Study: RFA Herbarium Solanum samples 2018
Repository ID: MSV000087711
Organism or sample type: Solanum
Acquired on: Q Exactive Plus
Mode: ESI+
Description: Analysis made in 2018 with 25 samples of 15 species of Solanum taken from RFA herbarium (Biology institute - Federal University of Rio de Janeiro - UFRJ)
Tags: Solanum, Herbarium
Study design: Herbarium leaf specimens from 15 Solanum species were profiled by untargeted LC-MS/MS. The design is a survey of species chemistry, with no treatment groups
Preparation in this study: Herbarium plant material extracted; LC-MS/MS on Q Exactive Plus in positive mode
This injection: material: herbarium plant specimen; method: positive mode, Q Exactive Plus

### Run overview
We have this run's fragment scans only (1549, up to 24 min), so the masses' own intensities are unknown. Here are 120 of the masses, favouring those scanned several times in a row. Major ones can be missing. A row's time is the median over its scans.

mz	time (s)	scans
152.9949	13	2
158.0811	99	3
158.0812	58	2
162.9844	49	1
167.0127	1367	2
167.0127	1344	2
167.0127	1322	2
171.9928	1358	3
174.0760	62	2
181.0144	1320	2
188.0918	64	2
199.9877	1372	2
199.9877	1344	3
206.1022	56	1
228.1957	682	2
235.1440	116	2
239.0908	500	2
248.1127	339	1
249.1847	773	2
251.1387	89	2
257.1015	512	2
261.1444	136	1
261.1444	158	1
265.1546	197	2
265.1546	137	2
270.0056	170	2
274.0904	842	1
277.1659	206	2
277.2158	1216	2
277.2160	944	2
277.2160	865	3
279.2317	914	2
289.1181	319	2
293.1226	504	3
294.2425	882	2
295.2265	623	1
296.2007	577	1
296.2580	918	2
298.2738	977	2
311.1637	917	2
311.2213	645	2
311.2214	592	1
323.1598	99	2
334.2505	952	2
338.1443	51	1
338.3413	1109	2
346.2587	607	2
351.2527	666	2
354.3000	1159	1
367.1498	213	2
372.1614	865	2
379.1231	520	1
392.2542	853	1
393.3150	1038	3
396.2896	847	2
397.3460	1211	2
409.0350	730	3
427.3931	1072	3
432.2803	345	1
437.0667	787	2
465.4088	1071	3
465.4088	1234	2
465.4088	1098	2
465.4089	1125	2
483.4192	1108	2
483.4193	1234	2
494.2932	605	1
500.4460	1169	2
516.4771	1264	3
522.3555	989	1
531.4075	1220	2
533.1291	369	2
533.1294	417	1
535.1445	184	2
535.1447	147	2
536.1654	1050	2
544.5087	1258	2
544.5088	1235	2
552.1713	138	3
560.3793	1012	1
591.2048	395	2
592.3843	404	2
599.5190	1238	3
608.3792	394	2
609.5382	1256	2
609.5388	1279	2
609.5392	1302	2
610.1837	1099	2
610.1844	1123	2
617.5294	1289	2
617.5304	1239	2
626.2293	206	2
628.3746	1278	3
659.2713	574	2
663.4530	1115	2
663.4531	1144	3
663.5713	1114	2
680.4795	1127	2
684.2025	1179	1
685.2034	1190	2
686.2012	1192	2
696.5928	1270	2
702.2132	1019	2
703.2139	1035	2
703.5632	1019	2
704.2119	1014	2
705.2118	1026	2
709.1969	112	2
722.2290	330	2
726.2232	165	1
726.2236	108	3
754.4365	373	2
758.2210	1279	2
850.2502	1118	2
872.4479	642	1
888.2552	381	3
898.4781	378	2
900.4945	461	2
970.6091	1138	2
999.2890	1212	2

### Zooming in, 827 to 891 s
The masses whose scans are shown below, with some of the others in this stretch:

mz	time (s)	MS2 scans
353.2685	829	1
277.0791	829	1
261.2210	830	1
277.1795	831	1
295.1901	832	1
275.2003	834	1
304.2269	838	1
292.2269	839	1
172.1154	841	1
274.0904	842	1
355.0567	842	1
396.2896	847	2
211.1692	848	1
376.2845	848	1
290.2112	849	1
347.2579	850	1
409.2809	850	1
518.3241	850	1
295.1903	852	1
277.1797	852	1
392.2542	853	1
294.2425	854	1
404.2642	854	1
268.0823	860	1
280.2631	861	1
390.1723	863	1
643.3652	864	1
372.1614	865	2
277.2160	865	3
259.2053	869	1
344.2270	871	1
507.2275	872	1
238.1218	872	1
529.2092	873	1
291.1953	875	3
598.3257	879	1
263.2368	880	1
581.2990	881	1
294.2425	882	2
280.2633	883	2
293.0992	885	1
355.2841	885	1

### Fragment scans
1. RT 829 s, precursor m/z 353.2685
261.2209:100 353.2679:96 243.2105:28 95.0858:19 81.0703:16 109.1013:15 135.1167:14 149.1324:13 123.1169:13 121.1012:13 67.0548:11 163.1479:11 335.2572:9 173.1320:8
The ion is C21H37O4+. Class: Fatty Acyls.
Peaks: 353.2679: C21H37O4+ (precursor) | 335.2572: C21H35O3+ | 261.2209: C18H29O+ | 243.2105: C18H27+ | 173.1320: C13H17+ | 163.1479: C12H19+ | 149.1324: C11H17+ | 135.1167: C10H15+ | 123.1169: C9H15+ | 121.1012: C9H13+ | 109.1013: C8H13+ | 95.0858: C7H11+ | 81.0703: C6H9+ | 67.0548: C5H7+

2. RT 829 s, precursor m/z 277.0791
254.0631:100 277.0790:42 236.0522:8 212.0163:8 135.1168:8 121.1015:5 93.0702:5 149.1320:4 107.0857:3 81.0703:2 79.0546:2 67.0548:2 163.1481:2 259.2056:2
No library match. No formula scored well.

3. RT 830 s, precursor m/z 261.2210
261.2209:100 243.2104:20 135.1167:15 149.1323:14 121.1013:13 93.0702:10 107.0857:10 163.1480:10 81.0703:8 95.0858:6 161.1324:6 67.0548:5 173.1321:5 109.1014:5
The ion is C18H29O+.
Peaks: 261.2209: C18H29O+ (precursor) | 243.2104: C18H27+ | 173.1321: C13H17+ | 163.1480: C12H19+ | 161.1324: C12H17+ | 149.1323: C11H17+ | 135.1167: C10H15+ | 121.1013: C9H13+ | 109.1014: C8H13+ | 107.0857: C8H11+ | 95.0858: C7H11+ | 93.0702: C7H9+ | 81.0703: C6H9+ | 67.0548: C5H7+

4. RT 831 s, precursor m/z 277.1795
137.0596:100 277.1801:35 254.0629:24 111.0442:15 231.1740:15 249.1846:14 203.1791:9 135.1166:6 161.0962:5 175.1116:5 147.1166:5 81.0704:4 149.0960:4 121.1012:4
The ion is C17H25O3+.
Peaks: 277.1801: C17H25O3+ (precursor) | 249.1846: C16H25O2+ | 231.1740: C16H23O+ | 203.1791: C15H23+ | 175.1116: C12H15O+ | 161.0962: C11H13O+ | 149.0960: C10H13O+ | 147.1166: C11H15+ | 137.0596: C8H9O2+ | 135.1166: C10H15+ | 121.1012: C9H13+ | 111.0442: C6H7O2+ | 81.0704: C6H9+

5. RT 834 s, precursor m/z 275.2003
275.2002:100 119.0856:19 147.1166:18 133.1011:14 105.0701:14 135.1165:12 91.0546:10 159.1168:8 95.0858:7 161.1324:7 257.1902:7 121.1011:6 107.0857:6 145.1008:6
The ion is C18H27O2+.
Peaks: 275.2002: C18H27O2+ (precursor) | 257.1902: C18H25O+ | 161.1324: C12H17+ | 159.1168: C12H15+ | 147.1166: C11H15+ | 145.1008: C11H13+ | 135.1165: C10H15+ | 133.1011: C10H13+ | 121.1011: C9H13+ | 119.0856: C9H11+ | 107.0857: C8H11+ | 105.0701: C8H9+ | 95.0858: C7H11+ | 91.0546: C7H7+

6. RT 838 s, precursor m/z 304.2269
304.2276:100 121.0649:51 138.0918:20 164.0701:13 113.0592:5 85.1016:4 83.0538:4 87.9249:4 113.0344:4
The ion is C19H30NO2+.
Peaks: 304.2276: C19H30NO2+ (precursor) | 164.0701: C9H10NO2+ | 138.0918: C8H12NO+ | 121.0649: C8H9O+ | 113.0592: C6H9O2+ | 85.1016: C6H13+

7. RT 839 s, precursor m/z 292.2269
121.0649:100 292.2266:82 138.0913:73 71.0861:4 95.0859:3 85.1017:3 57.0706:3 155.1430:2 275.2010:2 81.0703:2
Neutral formula C18H29NO2 ([M+H]+); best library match N-[2-(4-hydroxyphenyl)ethyl]decanamide, SMILES CCCCCCCCCC(=O)NCCc1ccc(O)cc1.
Peaks: 292.2266: C18H30NO2+ (precursor) | 155.1430: C10H19O+ (piece *C(=O)CCCCCCCCC) | 138.0913: C8H12NO+ (piece *NCCc1ccc(O)cc1) | 121.0649: C8H9O+ (piece *CCc1ccc(O)cc1) | 95.0859: C7H11+ | 85.1017: C6H13+ (piece *CCCCCC) | 81.0703: C6H9+ | 71.0861: C5H11+ (piece *CCCCC) | 57.0706: C4H9+ (piece *CCCC)

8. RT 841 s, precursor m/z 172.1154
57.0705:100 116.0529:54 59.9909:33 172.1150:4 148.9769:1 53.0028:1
Ion C9H18NS+, likely [M+H]+ of C9H17NS; structure open.
Structure candidates for C9H17NS [M+H]+, most likely first: 1-isothiocyanato-2,4,4-trimethylpentane, CC(CN=C=S)CC(C)(C)C: 0.14 | CC(C)CCCCCN=C=S (in silico): 0.07 | 1-isothiocyanatooctane, CCCCCCCCN=C=S: 0.05 | not listed: 0.74
Peaks: 172.1150: C9H18NS+ (precursor) | 116.0529: C5H10NS+ | 59.9909: CH2NS+ | 57.0705: C4H9+

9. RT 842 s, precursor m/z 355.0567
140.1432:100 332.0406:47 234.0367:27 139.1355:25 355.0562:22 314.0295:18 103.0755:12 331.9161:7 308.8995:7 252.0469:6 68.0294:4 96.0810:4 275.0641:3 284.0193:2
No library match. No formula scored well. Low-mass fragments fit 140.1432 C9H18N+, 103.0755 C5H11O2+.

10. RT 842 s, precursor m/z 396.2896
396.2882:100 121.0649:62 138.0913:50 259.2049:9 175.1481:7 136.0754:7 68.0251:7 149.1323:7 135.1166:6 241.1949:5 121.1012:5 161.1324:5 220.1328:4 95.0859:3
Ion C26H38NO2+, likely [M+H]+ of C26H37NO2; structure open.
Peaks: 396.2882: C26H38NO2+ (precursor) | 259.2049: C18H27O+ | 241.1949: C18H25+ | 220.1328: C13H18NO2+ | 175.1481: C13H19+ | 161.1324: C12H17+ | 149.1323: C11H17+ | 138.0913: C8H12NO+ | 136.0754: C8H10NO+ | 135.1166: C10H15+ | 121.1012: C9H13+ | 121.0649: C8H9O+ | 95.0859: C7H11+

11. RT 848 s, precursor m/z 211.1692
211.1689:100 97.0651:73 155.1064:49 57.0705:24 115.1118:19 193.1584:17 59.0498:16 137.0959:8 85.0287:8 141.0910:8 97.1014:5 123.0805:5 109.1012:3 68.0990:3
Ion C13H23O2+, likely [M+H]+ of C13H22O2; structure open. Class: Organooxygen compounds.
Peaks: 211.1689: C13H23O2+ (precursor) | 193.1584: C13H21O+ | 155.1064: C9H15O2+ | 141.0910: C8H13O2+ | 137.0959: C9H13O+ | 123.0805: C8H11O+ | 115.1118: C7H15O+ | 109.1012: C8H13+ | 97.1014: C7H13+ | 97.0651: C6H9O+ | 85.0287: C4H5O2+ | 59.0498: C3H7O+ | 57.0705: C4H9+

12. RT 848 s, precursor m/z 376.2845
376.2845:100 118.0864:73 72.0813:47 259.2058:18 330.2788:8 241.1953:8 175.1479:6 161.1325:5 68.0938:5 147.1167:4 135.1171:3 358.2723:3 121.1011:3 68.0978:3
Ion C23H38NO3+, likely [M+H]+ of C23H37NO3; structure open. Class: Carboxylic acids and derivatives.
Peaks: 376.2845: C23H38NO3+ (precursor) | 330.2788: C22H36NO+ | 259.2058: C18H27O+ | 241.1953: C18H25+ | 175.1479: C13H19+ | 161.1325: C12H17+ | 147.1167: C11H15+ | 135.1171: C10H15+ | 121.1011: C9H13+ | 118.0864: C5H12NO2+ | 72.0813: C4H10N+

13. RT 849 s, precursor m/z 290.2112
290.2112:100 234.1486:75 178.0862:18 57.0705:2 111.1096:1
Ion C18H28NO2+, likely [M+H]+ of C18H27NO2; structure open.
Structure candidates for C18H27NO2 [M+H]+, most likely first: 1-(3,5-ditert-butyl-4-hydroxyphenyl)pyrrolidin-2-one, CC(C)(C)c1cc(N2CCCC2=O)cc(C(C)(C)C)c1O: 0.13 | not listed: 0.87
Peaks: 290.2112: C18H28NO2+ (precursor) | 234.1486: C14H20NO2+ | 178.0862: C10H12NO2+

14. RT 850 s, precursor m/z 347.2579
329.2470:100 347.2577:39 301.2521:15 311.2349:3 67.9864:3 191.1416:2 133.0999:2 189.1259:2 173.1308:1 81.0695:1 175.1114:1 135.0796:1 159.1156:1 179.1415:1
The ion is C22H35O3+.
Peaks: 347.2577: C22H35O3+ (precursor) | 329.2470: C22H33O2+ | 301.2521: C21H33O+

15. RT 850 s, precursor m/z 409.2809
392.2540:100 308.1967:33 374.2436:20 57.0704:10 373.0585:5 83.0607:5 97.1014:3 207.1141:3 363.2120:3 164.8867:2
Ion formula probably C21H37N4O4+.
Structure candidates for C21H33N3O4 [M+NH4]+, most likely first: CC(C)(C)C(=O)Nc1cc(NC(=O)C(C)(C)C)c(O)c(NC(=O)C(C)(C)C)c1 (in silico): 0.17 | not listed: 0.83
Peaks: 392.2540: C21H34N3O4+ | 374.2436: C21H32N3O3+ | 308.1967: C16H26N3O3+ | 83.0607: C4H7N2+ | 57.0704: C4H9+

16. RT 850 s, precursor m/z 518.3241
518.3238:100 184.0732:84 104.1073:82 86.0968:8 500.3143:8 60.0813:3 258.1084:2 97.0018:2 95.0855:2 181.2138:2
Lipid: LPC 18:3 (C26H48NO7P, [M+H]+).
Peaks: 518.3238: C26H49NO7P+ (precursor) | 500.3143: C26H47NO6P+ | 184.0732: C5H15NO4P+ | 104.1073: C5H14NO+ | 86.0968: C5H12N+

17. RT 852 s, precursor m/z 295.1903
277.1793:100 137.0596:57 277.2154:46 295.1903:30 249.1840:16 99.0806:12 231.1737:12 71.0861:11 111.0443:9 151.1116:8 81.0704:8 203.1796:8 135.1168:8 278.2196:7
The ion is C17H27O4+.
Peaks: 295.1903: C17H27O4+ (precursor) | 277.1793: C17H25O3+ | 249.1840: C16H25O2+ | 231.1737: C16H23O+ | 203.1796: C15H23+ | 151.1116: C10H15O+ | 137.0596: C8H9O2+ | 135.1168: C10H15+ | 111.0443: C6H7O2+ | 99.0806: C6H11O+ | 81.0704: C6H9+ | 71.0861: C5H11+

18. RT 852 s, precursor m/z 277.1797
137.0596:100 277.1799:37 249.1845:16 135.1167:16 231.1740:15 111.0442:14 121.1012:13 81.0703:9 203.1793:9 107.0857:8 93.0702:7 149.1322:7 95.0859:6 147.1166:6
The ion is C17H25O3+.
Peaks: 277.1799: C17H25O3+ (precursor) | 249.1845: C16H25O2+ | 231.1740: C16H23O+ | 203.1793: C15H23+ | 149.1322: C11H17+ | 147.1166: C11H15+ | 137.0596: C8H9O2+ | 135.1167: C10H15+ | 121.1012: C9H13+ | 111.0442: C6H7O2+ | 107.0857: C8H11+ | 95.0859: C7H11+ | 93.0702: C7H9+ | 81.0703: C6H9+

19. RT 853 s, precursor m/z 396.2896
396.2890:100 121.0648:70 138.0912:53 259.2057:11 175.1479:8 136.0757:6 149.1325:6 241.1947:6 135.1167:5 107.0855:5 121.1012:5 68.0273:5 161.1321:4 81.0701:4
Ion C26H38NO2+, likely [M+H]+ of C26H37NO2; structure open.
Peaks: 396.2890: C26H38NO2+ (precursor) | 259.2057: C18H27O+ | 241.1947: C18H25+ | 175.1479: C13H19+ | 161.1321: C12H17+ | 149.1325: C11H17+ | 138.0912: C8H12NO+ | 136.0757: C8H10NO+ | 135.1167: C10H15+ | 121.1012: C9H13+ | 121.0648: C8H9O+ | 107.0855: C8H11+ | 81.0701: C6H9+

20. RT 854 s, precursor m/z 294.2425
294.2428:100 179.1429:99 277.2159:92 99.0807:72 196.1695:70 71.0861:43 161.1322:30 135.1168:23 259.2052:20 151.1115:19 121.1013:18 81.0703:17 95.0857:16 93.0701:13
The ion is C18H32NO2+.
Peaks: 294.2428: C18H32NO2+ (precursor) | 277.2159: C18H29O2+ | 259.2052: C18H27O+ | 196.1695: C12H22NO+ | 179.1429: C12H19O+ | 161.1322: C12H17+ | 151.1115: C10H15O+ | 135.1168: C10H15+ | 121.1013: C9H13+ | 99.0807: C6H11O+ | 95.0857: C7H11+ | 93.0701: C7H9+ | 81.0703: C6H9+ | 71.0861: C5H11+

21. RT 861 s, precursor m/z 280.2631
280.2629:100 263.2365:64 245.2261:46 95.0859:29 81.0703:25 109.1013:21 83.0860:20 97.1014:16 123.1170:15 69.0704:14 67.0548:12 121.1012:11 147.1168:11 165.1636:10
The ion is C18H34NO+.
Peaks: 280.2629: C18H34NO+ (precursor) | 263.2365: C18H31O+ | 245.2261: C18H29+ | 165.1636: C12H21+ | 147.1168: C11H15+ | 123.1170: C9H15+ | 121.1012: C9H13+ | 109.1013: C8H13+ | 97.1014: C7H13+ | 95.0859: C7H11+ | 83.0860: C6H11+ | 81.0703: C6H9+ | 69.0704: C5H9+ | 67.0548: C5H7+

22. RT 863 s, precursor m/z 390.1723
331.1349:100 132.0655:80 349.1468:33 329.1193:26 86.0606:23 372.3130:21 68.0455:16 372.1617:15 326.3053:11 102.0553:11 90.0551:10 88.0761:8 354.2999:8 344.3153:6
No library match. No formula scored well. Neutral losses: H2O to 372.1617. Low-mass fragments fit 132.0655 C5H10NO3+, 102.0553 C4H8NO2+, 90.0551 C3H8NO2+, 88.0761 C4H10NO+.

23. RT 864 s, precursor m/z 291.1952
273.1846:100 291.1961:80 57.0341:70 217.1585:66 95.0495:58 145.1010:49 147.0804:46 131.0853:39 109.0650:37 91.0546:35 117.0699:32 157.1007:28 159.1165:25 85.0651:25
The ion is C18H27O3+.
Peaks: 291.1961: C18H27O3+ (precursor) | 273.1846: C18H25O2+ | 217.1585: C15H21O+ | 159.1165: C12H15+ | 157.1007: C12H13+ | 147.0804: C10H11O+ | 145.1010: C11H13+ | 131.0853: C10H11+ | 117.0699: C9H9+ | 109.0650: C7H9O+ | 95.0495: C6H7O+ | 91.0546: C7H7+ | 85.0651: C5H9O+ | 57.0341: C3H5O+

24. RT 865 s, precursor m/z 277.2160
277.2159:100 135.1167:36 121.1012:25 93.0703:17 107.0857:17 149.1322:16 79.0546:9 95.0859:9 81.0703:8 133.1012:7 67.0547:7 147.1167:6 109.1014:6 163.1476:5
The ion is C18H29O2+.
Peaks: 277.2159: C18H29O2+ (precursor) | 163.1476: C12H19+ | 149.1322: C11H17+ | 147.1167: C11H15+ | 135.1167: C10H15+ | 133.1012: C10H13+ | 121.1012: C9H13+ | 109.1014: C8H13+ | 107.0857: C8H11+ | 95.0859: C7H11+ | 93.0703: C7H9+ | 81.0703: C6H9+ | 79.0546: C6H7+ | 67.0547: C5H7+

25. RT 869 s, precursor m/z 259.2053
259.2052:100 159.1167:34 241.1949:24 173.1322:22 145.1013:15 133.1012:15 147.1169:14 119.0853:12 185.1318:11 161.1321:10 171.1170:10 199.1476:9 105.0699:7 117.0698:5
The ion is C18H27O+. Class: Fatty Acyls.
Peaks: 259.2052: C18H27O+ (precursor) | 241.1949: C18H25+ | 199.1476: C15H19+ | 185.1318: C14H17+ | 173.1322: C13H17+ | 171.1170: C13H15+ | 161.1321: C12H17+ | 159.1167: C12H15+ | 147.1169: C11H15+ | 145.1013: C11H13+ | 133.1012: C10H13+ | 119.0853: C9H11+ | 117.0698: C9H9+ | 105.0699: C8H9+

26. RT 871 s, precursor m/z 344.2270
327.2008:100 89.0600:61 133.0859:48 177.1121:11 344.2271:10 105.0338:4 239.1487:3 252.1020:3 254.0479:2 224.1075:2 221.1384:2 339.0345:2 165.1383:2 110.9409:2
heptaethylene glycol, OCCOCCOCCOCCOCCOCCOCCO; C14H30O8, [M+NH4]+. No standard was run. Class: Organooxygen compounds.
Structure candidates for C14H30O8 [M+NH4]+, most likely first: heptaethylene glycol, OCCOCCOCCOCCOCCOCCOCCO: 0.94 | not listed: 0.06
Peaks: 344.2271: C14H34NO8+ (precursor) | 327.2008: C14H31O8+ | 177.1121: C8H17O4+ (piece *CCOCCOCCOCCO) | 133.0859: C6H13O3+ (piece *CCOCCOCCO) | 89.0600: C4H9O2+ (piece *CCOCCO)

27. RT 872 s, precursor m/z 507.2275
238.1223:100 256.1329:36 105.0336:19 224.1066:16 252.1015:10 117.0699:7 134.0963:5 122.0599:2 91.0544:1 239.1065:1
C32H30N2O4, seen as [M+H]+. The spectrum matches Asperphenamate, O=C(NC(COC(=O)C(Cc1ccccc1)NC(=O)c1ccccc1)Cc1ccccc1)c1ccccc1 (MSI level 2).
Peaks: 256.1329: C16H18NO2+ | 252.1015: C16H14NO2+ | 239.1065: C16H15O2+ | 238.1223: C16H16NO+ (piece *CC(Cc1ccccc1)NC(=O)c1ccccc1) | 224.1066: C15H14NO+ (piece *C(Cc1ccccc1)NC(=O)c1ccccc1) | 134.0963: C9H12N+ | 117.0699: C9H9+ | 105.0336: C7H5O+ benzoyl

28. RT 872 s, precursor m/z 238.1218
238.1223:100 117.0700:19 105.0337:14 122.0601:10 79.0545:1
The ion is C16H16NO+. Possibly formed in the source.
Peaks: 238.1223: C16H16NO+ (precursor) | 122.0601: C7H8NO+ | 117.0700: C9H9+ | 105.0337: C7H5O+ | 79.0545: C6H7+

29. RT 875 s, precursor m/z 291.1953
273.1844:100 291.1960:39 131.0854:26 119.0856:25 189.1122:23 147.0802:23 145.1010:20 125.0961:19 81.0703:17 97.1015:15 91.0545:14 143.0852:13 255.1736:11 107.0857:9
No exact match. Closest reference: FA 18:2;O3 ([M+H-2H2O]+ 293.2111), shifted by -2.0157 (-H2). That gives C18H27O3+. The formula is firmer than the structure.
Peaks: 291.1960: C18H27O3+ (precursor) | 273.1844: C18H25O2+ | 255.1736: C18H23O+ | 147.0802: C10H11O+ | 145.1010: C11H13+ | 143.0852: C11H11+ | 131.0854: C10H11+ | 125.0961: C8H13O+ | 119.0856: C9H11+ | 107.0857: C8H11+ | 97.1015: C7H13+ | 91.0545: C7H7+ | 81.0703: C6H9+

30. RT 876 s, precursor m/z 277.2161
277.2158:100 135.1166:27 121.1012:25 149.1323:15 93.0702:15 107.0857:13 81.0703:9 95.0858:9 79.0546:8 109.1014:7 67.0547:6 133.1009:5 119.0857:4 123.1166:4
The ion is C18H29O2+.
Peaks: 277.2158: C18H29O2+ (precursor) | 149.1323: C11H17+ | 135.1166: C10H15+ | 133.1009: C10H13+ | 123.1166: C9H15+ | 121.1012: C9H13+ | 119.0857: C9H11+ | 109.1014: C8H13+ | 107.0857: C8H11+ | 95.0858: C7H11+ | 93.0702: C7H9+ | 81.0703: C6H9+ | 79.0546: C6H7+ | 67.0547: C5H7+

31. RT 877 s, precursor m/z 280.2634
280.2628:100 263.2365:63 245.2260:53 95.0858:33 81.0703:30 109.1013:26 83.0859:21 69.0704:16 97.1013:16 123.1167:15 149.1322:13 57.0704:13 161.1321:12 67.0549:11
The ion is C18H34NO+.
Peaks: 280.2628: C18H34NO+ (precursor) | 263.2365: C18H31O+ | 245.2260: C18H29+ | 149.1322: C11H17+ | 123.1167: C9H15+ | 109.1013: C8H13+ | 97.1013: C7H13+ | 95.0858: C7H11+ | 83.0859: C6H11+ | 81.0703: C6H9+ | 69.0704: C5H9+ | 67.0549: C5H7+ | 57.0704: C4H9+

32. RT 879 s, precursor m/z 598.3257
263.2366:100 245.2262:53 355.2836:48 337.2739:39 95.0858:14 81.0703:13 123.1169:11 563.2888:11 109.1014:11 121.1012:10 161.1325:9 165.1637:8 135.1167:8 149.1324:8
Tentatively the lipid SQMG 18:2 (C27H48O11S, [M+NH4]+).
Peaks: 563.2888: C27H47O10S+ | 355.2836: C21H39O4+ | 337.2739: C21H37O3+ | 263.2366: C18H31O+ | 245.2262: C18H29+ | 165.1637: C12H21+ | 161.1325: C12H17+ | 149.1324: C11H17+ | 135.1167: C10H15+ | 123.1169: C9H15+ | 121.1012: C9H13+ | 109.1014: C8H13+ | 95.0858: C7H11+ | 81.0703: C6H9+

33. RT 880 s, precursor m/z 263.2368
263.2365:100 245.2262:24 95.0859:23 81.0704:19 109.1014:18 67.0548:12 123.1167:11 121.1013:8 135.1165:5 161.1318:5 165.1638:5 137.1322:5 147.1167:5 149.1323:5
The ion is C18H31O+.
Peaks: 263.2365: C18H31O+ (precursor) | 245.2262: C18H29+ | 165.1638: C12H21+ | 161.1318: C12H17+ | 149.1323: C11H17+ | 147.1167: C11H15+ | 137.1322: C10H17+ | 135.1165: C10H15+ | 123.1167: C9H15+ | 121.1013: C9H13+ | 109.1014: C8H13+ | 95.0859: C7H11+ | 81.0704: C6H9+ | 67.0548: C5H7+

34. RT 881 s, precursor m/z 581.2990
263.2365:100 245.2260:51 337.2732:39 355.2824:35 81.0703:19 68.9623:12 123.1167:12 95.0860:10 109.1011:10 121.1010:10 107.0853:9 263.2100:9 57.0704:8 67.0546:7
Comes out with scan 32, and together they fit one molecule, C27H48O11S, as [M+NH4]+ there and [M+H]+ here. That would make the ion C27H49O11S+.
Peaks: 337.2732: C21H37O3+ | 263.2365: C18H31O+ | 245.2260: C18H29+ | 123.1167: C9H15+ | 121.1010: C9H13+ | 109.1011: C8H13+ | 107.0853: C8H11+ | 95.0860: C7H11+ | 81.0703: C6H9+ | 67.0546: C5H7+ | 57.0704: C4H9+

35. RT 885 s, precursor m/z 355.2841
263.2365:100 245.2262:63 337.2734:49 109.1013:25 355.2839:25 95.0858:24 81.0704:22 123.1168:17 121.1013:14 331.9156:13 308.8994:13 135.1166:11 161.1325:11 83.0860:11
Lipid MG 18:2 (C21H38O4, [M+H]+), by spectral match.
Peaks: 355.2839: C21H39O4+ (precursor) | 337.2734: C21H37O3+ | 263.2365: C18H31O+ | 245.2262: C18H29+ | 161.1325: C12H17+ | 135.1166: C10H15+ | 123.1168: C9H15+ | 121.1013: C9H13+ | 109.1013: C8H13+ | 95.0858: C7H11+ | 83.0860: C6H11+ | 81.0704: C6H9+

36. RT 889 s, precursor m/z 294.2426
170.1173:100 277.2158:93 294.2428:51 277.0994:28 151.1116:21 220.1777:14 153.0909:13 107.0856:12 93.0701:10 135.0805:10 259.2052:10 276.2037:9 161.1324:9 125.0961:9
The ion is C18H32NO2+.
Peaks: 294.2428: C18H32NO2+ (precursor) | 277.2158: C18H29O2+ | 259.2052: C18H27O+ | 170.1173: C9H16NO2+ | 161.1324: C12H17+ | 153.0909: C9H13O2+ | 151.1116: C10H15O+ | 135.0805: C9H11O+ | 125.0961: C8H13O+ | 107.0856: C8H11+ | 93.0701: C7H9+

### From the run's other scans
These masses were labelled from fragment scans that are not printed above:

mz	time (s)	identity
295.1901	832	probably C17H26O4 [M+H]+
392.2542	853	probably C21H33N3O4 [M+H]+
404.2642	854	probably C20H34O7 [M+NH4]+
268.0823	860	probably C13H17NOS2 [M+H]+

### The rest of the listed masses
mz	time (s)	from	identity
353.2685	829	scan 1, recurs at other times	C21H37O4+ (perhaps background, or a peak's tail)
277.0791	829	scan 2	no label
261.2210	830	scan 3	C18H29O+
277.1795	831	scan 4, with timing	probably [M+H-H2O]+ of the molecule that gives 295.1901 (C17H26O4)
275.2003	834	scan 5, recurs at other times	C18H27O2+ (perhaps background, or a peak's tail)
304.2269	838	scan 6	C19H30NO2+
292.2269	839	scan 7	putatively N-[2-(4-hydroxyphenyl)ethyl]decanamide, C18H29NO2 [M+H]+
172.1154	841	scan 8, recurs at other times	probably C9H17NS [M+H]+ (perhaps background, or a peak's tail)
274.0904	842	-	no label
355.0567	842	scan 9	no label
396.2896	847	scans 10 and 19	probably C26H37NO2 [M+H]+
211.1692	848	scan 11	probably C13H22O2 [M+H]+
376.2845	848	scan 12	probably C23H37NO3 [M+H]+
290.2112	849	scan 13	probably C18H27NO2 [M+H]+
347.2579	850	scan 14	C22H35O3+
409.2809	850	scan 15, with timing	probably [M+NH4]+ of the molecule that gives 392.2542 (C21H33N3O4)
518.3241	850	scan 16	LPC 18:3, C26H48NO7P [M+H]+
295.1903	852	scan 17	C17H27O4+
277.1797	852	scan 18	C17H25O3+
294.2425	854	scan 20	C18H32NO2+
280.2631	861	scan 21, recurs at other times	C18H34NO+ (perhaps background, or a peak's tail)
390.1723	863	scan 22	no label
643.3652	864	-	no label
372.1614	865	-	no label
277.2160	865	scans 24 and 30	C18H29O2+
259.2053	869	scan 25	C18H27O+
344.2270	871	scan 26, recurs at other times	heptaethylene glycol, C14H30O8 [M+NH4]+, usually a lab contaminant (perhaps background, or a peak's tail)
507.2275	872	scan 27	putatively Asperphenamate, C32H30N2O4 [M+H]+
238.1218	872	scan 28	C16H16NO+
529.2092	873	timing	probably [M+Na]+ of the molecule that gives 507.2275 (putatively Asperphenamate)
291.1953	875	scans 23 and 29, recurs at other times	C18H27O3+ (perhaps background, or a peak's tail)
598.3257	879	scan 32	tentatively SQMG 18:2, C27H48O11S [M+NH4]+
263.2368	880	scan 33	C18H31O+
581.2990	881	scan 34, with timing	probably [M+H]+ of the molecule that gives 598.3257 (tentatively SQMG 18:2)
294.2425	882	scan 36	C18H32NO2+
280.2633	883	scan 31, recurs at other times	C18H34NO+ (perhaps background, or a peak's tail)
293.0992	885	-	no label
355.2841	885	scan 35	putatively MG 18:2, C21H38O4 [M+H]+

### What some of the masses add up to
- At 832 s, 2 masses probably come from one molecule, C17H26O4: 295.1901 [M+H]+ and 277.1795 [M+H-H2O]+.
- At 853 s, 2 masses probably come from one molecule, C21H33N3O4: 392.2542 [M+H]+ and 409.2809 [M+NH4]+.
- At 872 s, 2 masses probably come from one molecule, putatively Asperphenamate (C32H30N2O4): 507.2275 [M+H]+ and 529.2092 [M+Na]+.
- At 879 s, 2 masses probably come from one molecule, tentatively SQMG 18:2 (C27H48O11S): 598.3257 [M+NH4]+ and 581.2990 [M+H]+.